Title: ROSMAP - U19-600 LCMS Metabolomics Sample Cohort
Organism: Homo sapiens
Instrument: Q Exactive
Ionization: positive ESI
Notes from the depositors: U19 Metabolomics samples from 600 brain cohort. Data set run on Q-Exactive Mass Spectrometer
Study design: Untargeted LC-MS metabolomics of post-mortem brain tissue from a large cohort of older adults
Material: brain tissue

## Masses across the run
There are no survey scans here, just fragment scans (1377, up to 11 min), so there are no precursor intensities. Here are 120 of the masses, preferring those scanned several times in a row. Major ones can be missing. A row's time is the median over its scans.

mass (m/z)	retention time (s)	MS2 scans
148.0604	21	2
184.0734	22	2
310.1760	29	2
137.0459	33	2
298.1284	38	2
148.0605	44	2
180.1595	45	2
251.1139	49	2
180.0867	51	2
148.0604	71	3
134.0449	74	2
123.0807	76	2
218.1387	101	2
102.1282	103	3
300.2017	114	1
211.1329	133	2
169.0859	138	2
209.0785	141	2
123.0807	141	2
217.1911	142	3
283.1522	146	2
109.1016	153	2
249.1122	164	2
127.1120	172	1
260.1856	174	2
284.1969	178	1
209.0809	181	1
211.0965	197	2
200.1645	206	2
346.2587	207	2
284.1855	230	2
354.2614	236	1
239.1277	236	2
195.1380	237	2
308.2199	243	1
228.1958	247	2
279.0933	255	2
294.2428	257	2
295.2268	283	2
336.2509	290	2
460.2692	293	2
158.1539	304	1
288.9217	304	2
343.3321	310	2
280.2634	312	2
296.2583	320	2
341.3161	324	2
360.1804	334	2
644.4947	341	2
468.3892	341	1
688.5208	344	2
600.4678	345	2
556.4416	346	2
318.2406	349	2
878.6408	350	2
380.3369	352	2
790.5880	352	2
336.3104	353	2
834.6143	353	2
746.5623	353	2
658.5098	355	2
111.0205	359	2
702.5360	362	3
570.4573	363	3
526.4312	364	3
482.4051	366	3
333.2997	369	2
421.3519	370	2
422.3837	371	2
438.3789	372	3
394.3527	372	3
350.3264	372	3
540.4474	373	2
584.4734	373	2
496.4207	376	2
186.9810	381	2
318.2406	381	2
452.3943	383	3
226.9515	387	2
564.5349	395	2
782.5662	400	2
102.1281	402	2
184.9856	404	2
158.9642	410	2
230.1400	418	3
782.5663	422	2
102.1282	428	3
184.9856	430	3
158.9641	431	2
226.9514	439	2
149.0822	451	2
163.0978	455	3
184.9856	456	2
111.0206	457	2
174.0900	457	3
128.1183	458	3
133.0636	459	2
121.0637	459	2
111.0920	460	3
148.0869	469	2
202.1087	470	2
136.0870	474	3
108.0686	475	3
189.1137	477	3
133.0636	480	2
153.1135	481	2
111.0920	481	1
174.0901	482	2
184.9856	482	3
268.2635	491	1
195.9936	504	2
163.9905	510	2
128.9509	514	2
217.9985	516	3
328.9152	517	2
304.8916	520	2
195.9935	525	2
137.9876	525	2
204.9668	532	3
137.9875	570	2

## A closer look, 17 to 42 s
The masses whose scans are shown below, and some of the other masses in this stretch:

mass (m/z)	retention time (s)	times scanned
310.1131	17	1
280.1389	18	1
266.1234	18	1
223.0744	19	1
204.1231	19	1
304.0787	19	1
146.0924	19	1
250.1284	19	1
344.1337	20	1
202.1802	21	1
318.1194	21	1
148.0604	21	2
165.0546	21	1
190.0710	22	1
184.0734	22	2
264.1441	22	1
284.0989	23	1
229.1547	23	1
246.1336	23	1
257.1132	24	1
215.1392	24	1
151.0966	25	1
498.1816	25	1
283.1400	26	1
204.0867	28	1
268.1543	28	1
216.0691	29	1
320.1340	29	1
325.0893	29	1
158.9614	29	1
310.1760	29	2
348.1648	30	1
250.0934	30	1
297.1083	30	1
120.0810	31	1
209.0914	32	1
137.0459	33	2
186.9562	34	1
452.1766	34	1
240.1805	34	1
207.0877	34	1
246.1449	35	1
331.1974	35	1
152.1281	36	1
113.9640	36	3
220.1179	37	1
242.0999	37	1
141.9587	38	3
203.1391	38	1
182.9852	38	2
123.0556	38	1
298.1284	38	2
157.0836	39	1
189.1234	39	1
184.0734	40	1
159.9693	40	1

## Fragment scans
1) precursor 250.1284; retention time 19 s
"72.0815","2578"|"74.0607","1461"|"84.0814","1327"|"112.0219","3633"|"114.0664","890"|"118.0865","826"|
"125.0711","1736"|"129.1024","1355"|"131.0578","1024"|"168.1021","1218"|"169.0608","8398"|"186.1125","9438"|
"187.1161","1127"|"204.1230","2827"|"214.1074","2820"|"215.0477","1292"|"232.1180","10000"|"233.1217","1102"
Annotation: Ion C10H20NO6+, likely [M+H]+ of C10H19NO6; structure open. Class: Carboxylic acids and derivatives.
Chance of each structure for C10H19NO6 [M+H]+: CC(C)C(NCC(=O)C(O)C(O)CO)C(=O)O (0.23) | CC(C)C(NCC1(O)OCC(O)C1O)C(=O)O (in silico) (0.04) | O=C(O)C1CCCN1CC(O)C(O)C(O)CO (0.04) | not listed (0.69)
Fragment ions: 232.1180 C10H18NO5+ (loss of H2O) | 214.1074 C10H16NO4+ (loss of 2 H2O) | 204.1230 C9H18NO4+ (loss of CH2O2) | 186.1125 C9H16NO3+ (loss of CH2O2 + H2O) | 168.1021 C9H14NO2+ | 118.0865 C5H12NO2+ | 84.0814 C5H10N+ | 74.0607 C3H8NO+ | 72.0815 C4H10N+

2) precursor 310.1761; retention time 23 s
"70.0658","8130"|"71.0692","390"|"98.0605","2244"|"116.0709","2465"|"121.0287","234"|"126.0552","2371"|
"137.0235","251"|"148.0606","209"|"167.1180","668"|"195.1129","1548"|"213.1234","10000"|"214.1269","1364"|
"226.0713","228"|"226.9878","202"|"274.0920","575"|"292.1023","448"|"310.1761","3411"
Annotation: Likely Pro-Pro-Pro, O=C(O)C1CCCN1C(=O)C1CCCN1C(=O)C1CCCN1 or a close isomer (C15H23N3O4, [M+H]+).
Fragment ions: 310.1761 C15H24N3O4+ (precursor) | 213.1234 C10H17N2O3+ (loss of C5H7NO) | 195.1129 C10H15N2O2+ | 167.1180 C9H15N2O+ | 126.0552 C6H8NO2+ | 116.0709 C5H10NO2+ | 98.0605 C5H8NO+ | 70.0658 C4H8N+

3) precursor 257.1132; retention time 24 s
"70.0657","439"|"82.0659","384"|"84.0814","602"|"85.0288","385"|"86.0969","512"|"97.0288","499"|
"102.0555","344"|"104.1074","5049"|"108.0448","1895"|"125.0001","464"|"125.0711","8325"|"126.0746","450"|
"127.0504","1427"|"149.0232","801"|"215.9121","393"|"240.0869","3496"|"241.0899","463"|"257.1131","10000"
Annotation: Tentatively 1-(beta-Ribofuranosyl)-1,4-dihydronicotinamide, NC(=O)C1=CN(C2OC(CO)C(O)C2O)C=CC1 (C11H16N2O5, [M+H]+).
Chance of each structure for C11H16N2O5 [M+H]+: 1-(beta-Ribofuranosyl)-1,4-dihydronicotinamide, NC(=O)C1=CN(C2OC(CO)C(O)C2O)C=CC1 (0.52) | O=C(NC1OC(CO)C(O)C1O)C1=CN=CCC1 (0.04) | not listed (0.44)
Fragment ions: 257.1131 C11H17N2O5+ (precursor) | 240.0869 C11H14NO5+ (loss of NH3) | 149.0232 C8H5O3+ | 127.0504 C5H7N2O2+ | 125.0711 C6H9N2O+ | 108.0448 C6H6NO+ | 104.1074 C5H14NO+ | 102.0555 C4H8NO2+ | 97.0288 C5H5O2+ | 86.0969 C5H12N+ | 85.0288 C4H5O2+ | 84.0814 C5H10N+ | 82.0659 C5H8N+ | 70.0657 C4H8N+

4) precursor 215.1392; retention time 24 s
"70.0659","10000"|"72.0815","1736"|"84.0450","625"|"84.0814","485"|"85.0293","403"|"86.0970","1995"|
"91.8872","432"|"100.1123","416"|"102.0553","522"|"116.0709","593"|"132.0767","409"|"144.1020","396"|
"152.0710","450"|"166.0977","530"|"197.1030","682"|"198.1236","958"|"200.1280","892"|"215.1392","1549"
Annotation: Likely H-Pro-Val-OH, CC(C)C(NC(=O)C1CCCN1)C(=O)O or a close isomer (C10H18N2O3, [M+H]+). Class: Carboxylic acids and derivatives.
Fragment ions: 215.1392 C10H19N2O3+ (precursor) | 152.0710 C8H10NO2+ | 116.0709 C5H10NO2+ (loss of C5H9NO) | 102.0553 C4H8NO2+ | 100.1123 C6H14N+ | 86.0970 C5H12N+ | 85.0293 C4H5O2+ | 84.0814 C5H10N+ | 84.0450 C4H6NO+ | 72.0815 C4H10N+ | 70.0659 C4H8N+

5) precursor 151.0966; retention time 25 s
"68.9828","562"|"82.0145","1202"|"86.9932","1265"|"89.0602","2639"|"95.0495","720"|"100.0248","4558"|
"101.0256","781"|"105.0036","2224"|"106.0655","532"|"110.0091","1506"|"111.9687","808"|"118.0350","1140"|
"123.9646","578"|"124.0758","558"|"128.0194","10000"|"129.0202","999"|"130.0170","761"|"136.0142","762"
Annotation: Ion formula C6H15O4+; adduct and structure open. Some main peaks are unassigned, so the spectrum may be mixed.

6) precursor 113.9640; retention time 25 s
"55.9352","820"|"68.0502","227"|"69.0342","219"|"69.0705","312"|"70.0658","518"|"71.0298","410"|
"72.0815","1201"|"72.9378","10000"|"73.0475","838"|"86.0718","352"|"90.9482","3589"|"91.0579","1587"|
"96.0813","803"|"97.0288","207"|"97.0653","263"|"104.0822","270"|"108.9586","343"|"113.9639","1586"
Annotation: Reads as iron adduct ion (FeC2H4NO+).

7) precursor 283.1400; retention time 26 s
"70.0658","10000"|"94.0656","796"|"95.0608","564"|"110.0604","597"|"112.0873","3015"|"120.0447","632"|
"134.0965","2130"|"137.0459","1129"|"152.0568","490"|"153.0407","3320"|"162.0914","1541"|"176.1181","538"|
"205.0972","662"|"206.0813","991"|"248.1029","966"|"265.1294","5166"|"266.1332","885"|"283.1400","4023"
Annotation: Ion C12H19N4O4+, likely [M+H]+ of C12H18N4O4; structure open. Class: Carboxylic acids and derivatives.
Chance of each structure for C12H18N4O4 [M+H]+: N=C(N)NCCCC(C(=O)O)n1c(C=O)ccc1CO (in silico) (0.13) | NC(N)=NCCCC(N=Cc1ccc(CO)o1)C(=O)O (0.09) | not listed (0.78)
Fragment ions: 283.1400 C12H19N4O4+ (precursor) | 265.1294 C12H17N4O3+ (loss of H2O) | 248.1029 C12H14N3O3+ (loss of H2O + NH3) | 206.0813 C11H12NO3+ (loss of CH7N3O) | 205.0972 C11H13N2O2+ (loss of CH6N2O2) | 176.1181 C10H14N3+ | 162.0914 C10H12NO+ | 153.0407 C5H5N4O2+ | 137.0459 C5H5N4O+ | 134.0965 C9H12N+ | 120.0447 C7H6NO+ | 112.0873 C5H10N3+ | 110.0604 C6H8NO+ | 95.0608 C5H7N2+ | 94.0656 C6H8N+ | 70.0658 C4H8N+

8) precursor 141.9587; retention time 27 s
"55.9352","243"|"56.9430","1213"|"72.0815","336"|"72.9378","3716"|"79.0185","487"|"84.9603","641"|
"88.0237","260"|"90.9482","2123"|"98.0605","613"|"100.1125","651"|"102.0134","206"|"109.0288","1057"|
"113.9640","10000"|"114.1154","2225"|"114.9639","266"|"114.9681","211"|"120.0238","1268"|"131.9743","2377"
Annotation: Likely inorganic or metal-containing ion.

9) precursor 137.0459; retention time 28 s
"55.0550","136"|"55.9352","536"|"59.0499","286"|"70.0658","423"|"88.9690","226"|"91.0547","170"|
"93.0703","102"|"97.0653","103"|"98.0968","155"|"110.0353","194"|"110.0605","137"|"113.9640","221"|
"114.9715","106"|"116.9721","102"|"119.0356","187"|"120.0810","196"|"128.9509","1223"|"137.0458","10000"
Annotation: Ion C5H5N4O+, likely [M+H]+ of C5H4N4O; structure open.

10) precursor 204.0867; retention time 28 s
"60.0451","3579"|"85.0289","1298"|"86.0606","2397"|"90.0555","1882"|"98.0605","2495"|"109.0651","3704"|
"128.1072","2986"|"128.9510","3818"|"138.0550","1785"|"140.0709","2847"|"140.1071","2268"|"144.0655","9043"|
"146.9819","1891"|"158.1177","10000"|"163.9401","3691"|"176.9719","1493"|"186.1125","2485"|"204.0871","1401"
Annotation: Ion C8H14NO5+, likely [M+H]+ of C8H13NO5; structure open. Class: Carboxylic acids and derivatives.
Chance of each structure for C8H13NO5 [M+H]+: N2-Acetyl-aminoadipate, CC(=O)NC(CCCC(=O)O)C(=O)O (0.30) | not listed (0.70)
Fragment ions: 204.0871 C8H14NO5+ (precursor) | 144.0655 C6H10NO3+ (loss of C2H4O2) | 140.0709 C7H10NO2+ (loss of CH2O2 + H2O) | 138.0550 C7H8NO2+ | 109.0651 C7H9O+ (loss of CH5NO4) | 98.0605 C5H8NO+ | 90.0555 C3H8NO2+ | 86.0606 C4H8NO+ | 85.0289 C4H5O2+ | 60.0451 C2H6NO+

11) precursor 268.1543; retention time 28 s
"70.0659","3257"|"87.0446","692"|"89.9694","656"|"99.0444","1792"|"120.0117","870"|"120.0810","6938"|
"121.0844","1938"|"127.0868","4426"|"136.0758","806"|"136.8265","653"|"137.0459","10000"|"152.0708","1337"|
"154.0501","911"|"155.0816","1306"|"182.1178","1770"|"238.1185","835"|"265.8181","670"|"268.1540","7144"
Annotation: Fragments with one fitting formula: 154.0501 C7H8NO3+, 152.0708 C8H10NO2+, 136.0758 C8H10NO+, 120.0810 C8H10N+, 99.0444 C5H7O2+, 87.0446 C4H7O2+. Commonly read as 120.0810 (phenylalanine immonium), though other structures fit.

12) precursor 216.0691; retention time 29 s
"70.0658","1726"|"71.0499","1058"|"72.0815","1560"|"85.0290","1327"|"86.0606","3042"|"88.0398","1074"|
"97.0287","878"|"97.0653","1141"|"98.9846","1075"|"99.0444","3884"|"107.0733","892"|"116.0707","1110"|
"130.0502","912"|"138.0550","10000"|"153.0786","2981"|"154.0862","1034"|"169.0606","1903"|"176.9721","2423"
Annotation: Ion C9H14NO3S+, likely [M+H]+ of C9H13NO3S; structure open. This scan alone may not settle the call.
Fragment ions: 154.0862 C8H12NO2+ (loss of CH2OS) | 153.0786 C8H11NO2+• | 138.0550 C7H8NO2+ (loss of C2H6OS) | 130.0502 C5H8NO3+ (loss of C4H6S) | 116.0707 C5H10NO2+ (loss of C4H4OS) | 99.0444 C5H7O2+ | 97.0653 C6H9O+ | 97.0287 C5H5O2+ | 88.0398 C3H6NO2+ | 86.0606 C4H8NO+ | 85.0290 C4H5O2+ | 72.0815 C4H10N+ | 71.0499 C4H7O+ | 70.0658 C4H8N+

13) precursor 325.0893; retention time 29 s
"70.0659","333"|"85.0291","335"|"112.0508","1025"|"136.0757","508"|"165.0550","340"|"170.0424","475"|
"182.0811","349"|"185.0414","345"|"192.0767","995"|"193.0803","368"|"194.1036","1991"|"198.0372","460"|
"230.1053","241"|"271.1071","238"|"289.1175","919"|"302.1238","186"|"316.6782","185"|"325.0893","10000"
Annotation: Fragments with one fitting formula: 136.0757 C8H10NO+, 112.0508 C4H6N3O+, 85.0291 C4H5O2+. Commonly read as 136.0757 (tyrosine immonium), though other structures fit.

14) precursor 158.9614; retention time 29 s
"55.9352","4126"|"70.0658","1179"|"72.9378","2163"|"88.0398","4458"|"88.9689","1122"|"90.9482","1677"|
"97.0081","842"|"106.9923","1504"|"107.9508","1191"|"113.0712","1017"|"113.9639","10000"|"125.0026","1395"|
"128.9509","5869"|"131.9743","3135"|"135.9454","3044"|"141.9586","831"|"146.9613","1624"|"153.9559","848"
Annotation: Likely salt cluster ion.

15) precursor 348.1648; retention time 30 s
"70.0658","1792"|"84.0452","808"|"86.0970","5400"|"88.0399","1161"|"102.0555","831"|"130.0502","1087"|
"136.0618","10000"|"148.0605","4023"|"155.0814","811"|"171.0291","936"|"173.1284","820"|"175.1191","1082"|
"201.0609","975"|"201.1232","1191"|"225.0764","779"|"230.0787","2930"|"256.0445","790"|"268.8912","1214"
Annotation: Fragments with one fitting formula: 171.0291 C7H7O5+, 136.0618 C5H6N5+, 130.0502 C5H8NO3+, 102.0555 C4H8NO2+, 88.0399 C3H6NO2+, 86.0970 C5H12N+, 70.0658 C4H8N+. Commonly read as 136.0618 (protonated adenine), 86.0970 (leucine or isoleucine immonium), 70.0658 (proline immonium), though other structures fit.

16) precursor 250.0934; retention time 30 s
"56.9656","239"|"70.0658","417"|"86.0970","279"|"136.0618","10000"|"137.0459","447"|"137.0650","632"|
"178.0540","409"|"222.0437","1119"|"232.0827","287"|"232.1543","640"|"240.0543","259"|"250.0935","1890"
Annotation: Ion formula C10H12N5O3+; adduct and structure open.
Fragment ions: 250.0935 C10H12N5O3+ (precursor) | 137.0459 C5H5N4O+ | 136.0618 C5H6N5+ | 70.0658 C4H8N+

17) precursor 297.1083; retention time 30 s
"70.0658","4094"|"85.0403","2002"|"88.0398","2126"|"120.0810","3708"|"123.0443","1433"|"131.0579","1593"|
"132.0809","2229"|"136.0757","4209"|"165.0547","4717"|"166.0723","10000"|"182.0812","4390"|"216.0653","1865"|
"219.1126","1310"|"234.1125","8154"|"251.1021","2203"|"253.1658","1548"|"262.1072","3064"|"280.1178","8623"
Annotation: Tentatively Aspartyltyrosine, NC(CC(=O)O)C(=O)NC(Cc1ccc(O)cc1)C(=O)O or a related isomer (C13H16N2O6, [M+H]+). Class: Carboxylic acids and derivatives.
Fragment ions: 219.1126 C12H15N2O2+ (loss of CH2O4) | 216.0653 C12H10NO3+ | 182.0812 C9H12NO3+ | 166.0723 C5H12NO5+ | 165.0547 C9H9O3+ | 136.0757 C8H10NO+ | 132.0809 C9H10N+ | 123.0443 C7H7O2+ | 120.0810 C8H10N+ | 88.0398 C3H6NO2+ | 85.0403 C3H5N2O+ | 70.0658 C4H8N+

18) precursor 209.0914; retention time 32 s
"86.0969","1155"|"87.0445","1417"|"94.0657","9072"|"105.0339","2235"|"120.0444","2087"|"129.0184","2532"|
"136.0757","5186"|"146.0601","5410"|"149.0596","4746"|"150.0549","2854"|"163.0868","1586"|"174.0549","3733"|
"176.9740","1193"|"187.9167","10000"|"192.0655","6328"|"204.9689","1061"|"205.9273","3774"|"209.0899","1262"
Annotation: Kynurenine, Nc1ccccc1C(=O)CC(N)C(=O)O; C10H12N2O3, [M+H]+. No standard was run.
Chance of each structure for C10H12N2O3 [M+H]+: Kynurenine, Nc1ccccc1C(=O)CC(N)C(=O)O (0.98) | not listed (0.02)
Fragment ions: 192.0655 C10H10NO3+ (loss of NH3) | 174.0549 C10H8NO2+ (loss of H2O + NH3) | 163.0868 C9H11N2O+ (loss of CH2O2) | 150.0549 C8H8NO2+ (loss of C2H5NO) | 149.0596 C9H9O2+ (loss of CH4N2O) | 146.0601 C9H8NO+ (loss of CH5NO2) | 136.0757 C8H10NO+ (loss of C2H3NO2) | 120.0444 C7H6NO+ (loss of C3H7NO2) | 105.0339 C7H5O+ benzoyl | 94.0657 C6H8N+ | 87.0445 C4H7O2+

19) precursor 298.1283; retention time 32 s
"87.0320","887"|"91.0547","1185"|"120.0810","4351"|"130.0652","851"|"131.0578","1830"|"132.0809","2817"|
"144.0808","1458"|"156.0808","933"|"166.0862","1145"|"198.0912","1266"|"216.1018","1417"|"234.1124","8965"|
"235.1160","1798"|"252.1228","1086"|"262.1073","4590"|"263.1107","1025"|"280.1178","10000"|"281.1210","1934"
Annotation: Ion C14H20NO6+, likely [M+H]+ of C14H19NO6; structure open. Class: Carboxylic acids and derivatives.
Chance of each structure for C14H19NO6 [M+H]+: O=C(O)C(Cc1ccccc1)NCC1(O)OCC(O)C1O (0.24) | O=C(O)C(Cc1ccccc1)NCC(=O)C(O)C(O)CO (0.19) | not listed (0.57)
Fragment ions: 262.1073 C14H16NO4+ (loss of 2 H2O) | 252.1228 C13H18NO4+ (loss of CH2O2) | 234.1124 C13H16NO3+ (loss of CH2O2 + H2O) | 216.1018 C13H14NO2+ | 198.0912 C13H12NO+ | 166.0862 C9H12NO2+ | 156.0808 C11H10N+ | 144.0808 C10H10N+ | 132.0809 C9H10N+ | 130.0652 C9H8N+ | 120.0810 C8H10N+ | 91.0547 C7H7+

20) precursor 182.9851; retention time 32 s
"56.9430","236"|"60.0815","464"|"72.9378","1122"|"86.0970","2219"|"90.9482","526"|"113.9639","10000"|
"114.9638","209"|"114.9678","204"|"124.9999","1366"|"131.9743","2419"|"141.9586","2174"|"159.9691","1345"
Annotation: Likely inorganic or metal-containing ion.

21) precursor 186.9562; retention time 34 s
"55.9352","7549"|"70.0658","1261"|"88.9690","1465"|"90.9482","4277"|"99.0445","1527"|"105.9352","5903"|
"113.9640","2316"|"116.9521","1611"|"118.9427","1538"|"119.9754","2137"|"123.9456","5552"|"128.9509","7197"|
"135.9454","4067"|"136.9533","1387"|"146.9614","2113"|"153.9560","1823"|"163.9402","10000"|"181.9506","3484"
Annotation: Likely inorganic or metal-containing ion.

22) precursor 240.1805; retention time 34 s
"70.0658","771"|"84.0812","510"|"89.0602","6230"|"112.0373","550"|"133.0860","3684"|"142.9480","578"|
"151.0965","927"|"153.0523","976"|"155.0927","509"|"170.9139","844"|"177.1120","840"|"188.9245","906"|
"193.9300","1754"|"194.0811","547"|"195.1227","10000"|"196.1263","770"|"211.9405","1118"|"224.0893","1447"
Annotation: Tentatively 3,6,9,12-Tetraoxatetradecan-1-ol, CCOCCOCCOCCOCCO (C10H22O5, [M+NH4]+). Class: Organooxygen compounds.
Chance of each structure for C10H22O5 [M+NH4]+: 3,6,9,12-Tetraoxatetradecan-1-ol, CCOCCOCCOCCOCCO (0.59) | not listed (0.41)
Fragment ions: 195.1227 C8H19O5+ (loss of C2H7N) | 177.1120 C8H17O4+ | 151.0965 C6H15O4+ (loss of C4H11NO) | 89.0602 C4H9O2+

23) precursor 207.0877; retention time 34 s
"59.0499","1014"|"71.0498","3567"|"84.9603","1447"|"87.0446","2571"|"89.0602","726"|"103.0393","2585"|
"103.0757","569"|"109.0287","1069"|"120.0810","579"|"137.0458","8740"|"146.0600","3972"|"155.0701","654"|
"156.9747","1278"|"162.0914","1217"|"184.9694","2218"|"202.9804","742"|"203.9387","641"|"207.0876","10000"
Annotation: Ion C9H11N4O2+, likely [M+H]+ of C9H10N4O2; structure open.
Chance of each structure for C9H10N4O2 [M+H]+: CC(=O)CCn1cnc2c(=O)[nH]cnc21 (in silico) (0.09) | CC(=O)CCn1cnc2nc[nH]c(=O)c21 (in silico) (0.05) | 9-(oxolan-2-yl)-1H-purin-6-one, O=c1[nH]cnc2c1ncn2C1CCCO1 (0.04) | 9-[(Z)-4-hydroxybut-2-enyl]-1H-purin-6-one, O=c1[nH]cnc2c1ncn2CC=CCO (0.03) | not listed (0.79)
Fragment ions: 207.0876 C9H11N4O2+ (precursor) | 162.0914 C8H10N4+• | 137.0458 C5H5N4O+ (loss of C4H6O) | 120.0810 C8H10N+ (loss of CHN3O2) | 109.0287 C6H5O2+ (loss of C3H6N4) | 87.0446 C4H7O2+ | 71.0498 C4H7O+ | 59.0499 C3H7O+

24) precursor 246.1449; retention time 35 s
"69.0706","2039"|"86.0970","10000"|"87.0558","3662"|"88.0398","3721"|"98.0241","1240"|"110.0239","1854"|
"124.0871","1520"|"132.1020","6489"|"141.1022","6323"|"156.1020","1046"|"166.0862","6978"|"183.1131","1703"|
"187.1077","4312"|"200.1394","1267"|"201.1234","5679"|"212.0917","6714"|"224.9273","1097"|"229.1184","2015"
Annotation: Ion C10H20N3O4+, likely [M+H]+ of C10H19N3O4; structure open. Class: Carboxylic acids and derivatives.
Chance of each structure for C10H19N3O4 [M+H]+: Asn-Leu, CC(C)CC(NC(=O)C(N)CC(N)=O)C(=O)O (0.12) | Asparaginyl-Isoleucine, CCC(C)C(NC(=O)C(N)CC(N)=O)C(=O)O (0.04) | not listed (0.84)
Fragment ions: 229.1184 C10H17N2O4+ (loss of NH3) | 201.1234 C9H17N2O3+ (loss of CH3NO) | 200.1394 C9H18N3O2+ (loss of CH2O2) | 187.1077 C8H15N2O3+ (loss of C2H5NO) | 183.1131 C9H15N2O2+ (loss of CH5NO2) | 166.0862 C9H12NO2+ | 156.1020 C8H14NO2+ (loss of C2H6N2O2) | 141.1022 C7H13N2O+ | 132.1020 C6H14NO2+ | 124.0871 C6H10N3+ | 110.0239 C5H4NO2+ | 98.0241 C4H4NO2+ | 88.0398 C3H6NO2+ | 87.0558 C3H7N2O+ | 86.0970 C5H12N+ | 69.0706 C5H9+

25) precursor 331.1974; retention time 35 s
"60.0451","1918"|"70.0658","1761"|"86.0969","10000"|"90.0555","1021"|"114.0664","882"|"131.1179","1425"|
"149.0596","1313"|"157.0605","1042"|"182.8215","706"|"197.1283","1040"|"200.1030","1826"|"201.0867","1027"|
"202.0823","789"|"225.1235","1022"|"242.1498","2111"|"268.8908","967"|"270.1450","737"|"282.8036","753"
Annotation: Ion C14H27N4O5+, likely [M+H]+ of C14H26N4O5; structure open. This scan alone may not settle the call.
Fragment ions: 270.1450 C12H20N3O4+ (loss of C2H7NO) | 242.1498 C11H20N3O3+ (loss of C3H7NO2) | 225.1235 C11H17N2O3+ | 202.0823 C7H12N3O4+ | 201.0867 C8H13N2O4+ | 200.1030 C8H14N3O3+ | 197.1283 C10H17N2O2+ | 157.0605 C6H9N2O3+ | 149.0596 C9H9O2+ | 131.1179 C6H15N2O+ | 114.0664 C4H8N3O+ | 90.0555 C3H8NO2+ | 86.0969 C5H12N+ | 70.0658 C4H8N+ | 60.0451 C2H6NO+

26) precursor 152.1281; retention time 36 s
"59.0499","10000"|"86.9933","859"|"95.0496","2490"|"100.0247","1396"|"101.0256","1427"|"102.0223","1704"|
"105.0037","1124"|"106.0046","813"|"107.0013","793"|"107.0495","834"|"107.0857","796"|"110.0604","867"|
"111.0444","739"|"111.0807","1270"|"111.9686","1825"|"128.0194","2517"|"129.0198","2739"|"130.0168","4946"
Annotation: Ion C6H18NO3+, likely [M+NH4]+ of C6H14O3; structure open. Some main peaks are unassigned, so the spectrum may be mixed.

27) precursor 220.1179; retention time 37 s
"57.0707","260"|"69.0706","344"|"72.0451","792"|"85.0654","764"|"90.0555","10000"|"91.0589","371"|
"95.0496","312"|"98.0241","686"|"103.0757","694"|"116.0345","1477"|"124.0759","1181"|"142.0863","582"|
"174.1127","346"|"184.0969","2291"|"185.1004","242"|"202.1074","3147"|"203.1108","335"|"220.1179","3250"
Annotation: Putatively pantothenic acid (C9H17NO5, [M+H]+): CC(C)(CO)C(O)C(=O)NCCC(=O)O.
Fragment ions: 220.1179 C9H18NO5+ (precursor) | 202.1074 C9H16NO4+ (loss of H2O) | 184.0969 C9H14NO3+ (loss of 2 H2O) | 174.1127 C8H16NO3+ (loss of CH2O2) | 142.0863 C7H12NO2+ (loss of C2H6O3) | 124.0759 C7H10NO+ | 116.0345 C4H6NO3+ | 103.0757 C5H11O2+ | 98.0241 C4H4NO2+ | 95.0496 C6H7O+ | 90.0555 C3H8NO2+ | 85.0654 C5H9O+ | 72.0451 C3H6NO+ | 69.0706 C5H9+ | 57.0707 C4H9+

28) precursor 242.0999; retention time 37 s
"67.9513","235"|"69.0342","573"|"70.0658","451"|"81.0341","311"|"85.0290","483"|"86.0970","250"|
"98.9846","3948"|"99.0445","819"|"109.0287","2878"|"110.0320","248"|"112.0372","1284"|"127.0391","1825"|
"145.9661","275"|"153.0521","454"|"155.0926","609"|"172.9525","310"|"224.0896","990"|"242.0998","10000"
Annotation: Appears at about the same time as scan 27, and the two masses fit one molecule, C9H17NO5, as [M+H]+ there and [M+Na]+ here. [M+Na]+ of C9H17NO5, probably pantothenic acid, CC(C)(CO)C(O)C(=O)NCCC(=O)O.
Chance of each structure for C9H17NO5 [M+Na]+: pantothenic acid, CC(C)(CO)C(O)C(=O)NCCC(=O)O (0.79) | not listed (0.21)
Fragment ions: 242.0998 C9H17NNaO5+ (precursor) | 224.0896 C9H15NNaO4+ (loss of H2O) | 153.0521 C6H10NaO3+ (loss of C3H7NO2) | 127.0391 C6H7O3+ | 112.0372 C3H7NNaO2+ | 109.0287 C6H5O2+ | 99.0445 C5H7O2+ | 86.0970 C5H12N+ | 85.0290 C4H5O2+ | 81.0341 C5H5O+ | 70.0658 C4H8N+ | 69.0342 C4H5O+

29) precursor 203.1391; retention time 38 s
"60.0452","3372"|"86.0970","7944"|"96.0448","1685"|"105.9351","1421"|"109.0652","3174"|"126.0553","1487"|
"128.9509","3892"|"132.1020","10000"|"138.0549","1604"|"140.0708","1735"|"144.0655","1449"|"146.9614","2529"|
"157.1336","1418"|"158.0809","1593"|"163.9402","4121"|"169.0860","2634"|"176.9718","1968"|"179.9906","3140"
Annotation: Ion C9H19N2O3+, likely [M+H]+ of C9H18N2O3; structure open.
Chance of each structure for C9H18N2O3 [M+H]+: Ala-Leu, CC(C)CC(NC(=O)C(C)N)C(=O)O (0.23) | Ala-Ile, CCC(C)C(NC(=O)C(C)N)C(=O)O (0.05) | H-Beta-Ala-Leu-OH, CC(C)CC(NC(=O)CCN)C(=O)O (0.05) | not listed (0.67)
Fragment ions: 158.0809 C7H12NO3+ (loss of C2H7N) | 157.1336 C8H17N2O+ (loss of CH2O2) | 144.0655 C6H10NO3+ (loss of C3H9N) | 140.0708 C7H10NO2+ | 132.1020 C6H14NO2+ (loss of C3H5NO) | 126.0553 C6H8NO2+ | 109.0652 C7H9O+ | 96.0448 C5H6NO+ | 86.0970 C5H12N+ | 60.0452 C2H6NO+

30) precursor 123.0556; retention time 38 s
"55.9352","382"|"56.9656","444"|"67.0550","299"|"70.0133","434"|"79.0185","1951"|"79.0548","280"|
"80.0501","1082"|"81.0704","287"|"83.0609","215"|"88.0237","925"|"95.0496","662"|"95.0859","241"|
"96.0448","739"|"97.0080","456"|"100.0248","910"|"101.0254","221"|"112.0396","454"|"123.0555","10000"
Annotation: [M+H]+ of C6H6N2O, probably Nicotinamide, NC(=O)c1cccnc1.

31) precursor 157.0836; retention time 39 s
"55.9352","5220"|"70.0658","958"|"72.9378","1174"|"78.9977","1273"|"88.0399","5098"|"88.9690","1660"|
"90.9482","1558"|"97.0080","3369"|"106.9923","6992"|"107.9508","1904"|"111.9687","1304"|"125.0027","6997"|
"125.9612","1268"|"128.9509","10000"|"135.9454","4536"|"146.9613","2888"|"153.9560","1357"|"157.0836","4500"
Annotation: Comes out with scan 26, and the two masses fit one molecule, C6H14O3, as [M+NH4]+ there and [M+Na]+ here. So this ion is probably C6H14NaO3+.

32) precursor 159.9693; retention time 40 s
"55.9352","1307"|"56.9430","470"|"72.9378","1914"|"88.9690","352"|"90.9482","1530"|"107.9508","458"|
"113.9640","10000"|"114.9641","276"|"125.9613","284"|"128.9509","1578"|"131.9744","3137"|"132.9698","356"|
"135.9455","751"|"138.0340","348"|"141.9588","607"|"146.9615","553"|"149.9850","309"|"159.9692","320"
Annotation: Likely inorganic or metal-containing ion.

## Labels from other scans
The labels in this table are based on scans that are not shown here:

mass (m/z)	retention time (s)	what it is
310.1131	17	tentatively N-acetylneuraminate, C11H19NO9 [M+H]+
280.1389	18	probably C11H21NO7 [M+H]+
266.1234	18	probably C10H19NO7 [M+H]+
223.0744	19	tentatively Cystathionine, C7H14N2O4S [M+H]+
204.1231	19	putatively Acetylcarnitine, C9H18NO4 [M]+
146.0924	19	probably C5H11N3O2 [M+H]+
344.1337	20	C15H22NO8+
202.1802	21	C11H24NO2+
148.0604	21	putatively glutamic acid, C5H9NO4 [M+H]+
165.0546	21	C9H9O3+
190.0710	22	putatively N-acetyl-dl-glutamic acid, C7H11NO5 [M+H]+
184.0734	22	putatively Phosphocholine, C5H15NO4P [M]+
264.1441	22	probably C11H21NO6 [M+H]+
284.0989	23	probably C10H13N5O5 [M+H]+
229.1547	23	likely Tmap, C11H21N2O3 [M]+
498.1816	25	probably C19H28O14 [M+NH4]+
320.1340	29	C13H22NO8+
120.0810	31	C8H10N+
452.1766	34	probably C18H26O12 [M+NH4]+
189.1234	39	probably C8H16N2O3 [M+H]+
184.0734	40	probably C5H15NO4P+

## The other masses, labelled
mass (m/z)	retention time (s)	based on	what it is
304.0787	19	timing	probably [M+K]+ of the molecule that gives 266.1234 (C10H19NO7)
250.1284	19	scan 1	probably C10H19NO6 [M+H]+
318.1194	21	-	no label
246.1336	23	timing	probably [M+H-H2O]+ of the molecule that gives 264.1441 (C11H21NO6)
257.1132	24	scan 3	tentatively 1-(beta-Ribofuranosyl)-1,4-dihydronicotinamide, C11H16N2O5 [M+H]+
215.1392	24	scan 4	likely H-Pro-Val-OH or an isomer, C10H18N2O3 [M+H]+
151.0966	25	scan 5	probably C6H15O4+ (the spectrum may be mixed)
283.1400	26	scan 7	probably C12H18N4O4 [M+H]+
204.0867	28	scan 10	probably C8H13NO5 [M+H]+
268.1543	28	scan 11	no label
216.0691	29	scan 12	probably C9H13NO3S [M+H]+
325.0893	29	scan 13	no label
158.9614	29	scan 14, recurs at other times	probably a salt cluster ion (perhaps background, or a peak's tail)
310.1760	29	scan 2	likely Pro-Pro-Pro or an isomer, C15H23N3O4 [M+H]+
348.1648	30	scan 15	no label
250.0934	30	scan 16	C10H12N5O3+
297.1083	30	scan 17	tentatively Aspartyltyrosine or an isomer, C13H16N2O6 [M+H]+
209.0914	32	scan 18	Kynurenine, C10H12N2O3 [M+H]+
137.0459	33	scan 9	probably C5H4N4O [M+H]+
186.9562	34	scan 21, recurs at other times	probably an inorganic or metal-containing ion (perhaps background, or a peak's tail)
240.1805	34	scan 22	tentatively 3,6,9,12-Tetraoxatetradecan-1-ol, C10H22O5 [M+NH4]+, usually a lab contaminant
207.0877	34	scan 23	probably C9H10N4O2 [M+H]+
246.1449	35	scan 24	probably C10H19N3O4 [M+H]+
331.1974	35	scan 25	probably C14H26N4O5 [M+H]+
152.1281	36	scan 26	probably C6H14O3 [M+NH4]+ (the spectrum may be mixed)
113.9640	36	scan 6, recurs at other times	probably an iron adduct ion (perhaps background, or a peak's tail)
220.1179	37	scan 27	putatively pantothenic acid, C9H17NO5 [M+H]+
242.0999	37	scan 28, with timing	probably [M+Na]+ of the molecule that gives 220.1179 (putatively pantothenic acid)
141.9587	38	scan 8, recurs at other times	probably an inorganic or metal-containing ion (perhaps background, or a peak's tail)
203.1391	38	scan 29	probably C9H18N2O3 [M+H]+
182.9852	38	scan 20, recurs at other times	probably an inorganic or metal-containing ion (perhaps background, or a peak's tail)
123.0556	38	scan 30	likely Nicotinamide, C6H6N2O [M+H]+
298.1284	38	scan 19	probably C14H19NO6 [M+H]+
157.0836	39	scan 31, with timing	probably [M+Na]+ of the molecule that gives 152.1281 (C6H14O3)
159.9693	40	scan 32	probably an inorganic or metal-containing ion

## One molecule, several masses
- At 18 s, 2 masses probably come from one molecule, C10H19NO7: 266.1234 [M+H]+ and 304.0787 [M+K]+.
- At 22 s, 2 masses probably come from one molecule, C11H21NO6: 264.1441 [M+H]+ and 246.1336 [M+H-H2O]+.
- At 36 s, 2 masses probably come from one molecule, C6H14O3: 152.1281 [M+NH4]+ and 157.0836 [M+Na]+.
- At 37 s, 2 masses probably come from one molecule, putatively pantothenic acid (C9H17NO5): 220.1179 [M+H]+ and 242.0999 [M+Na]+.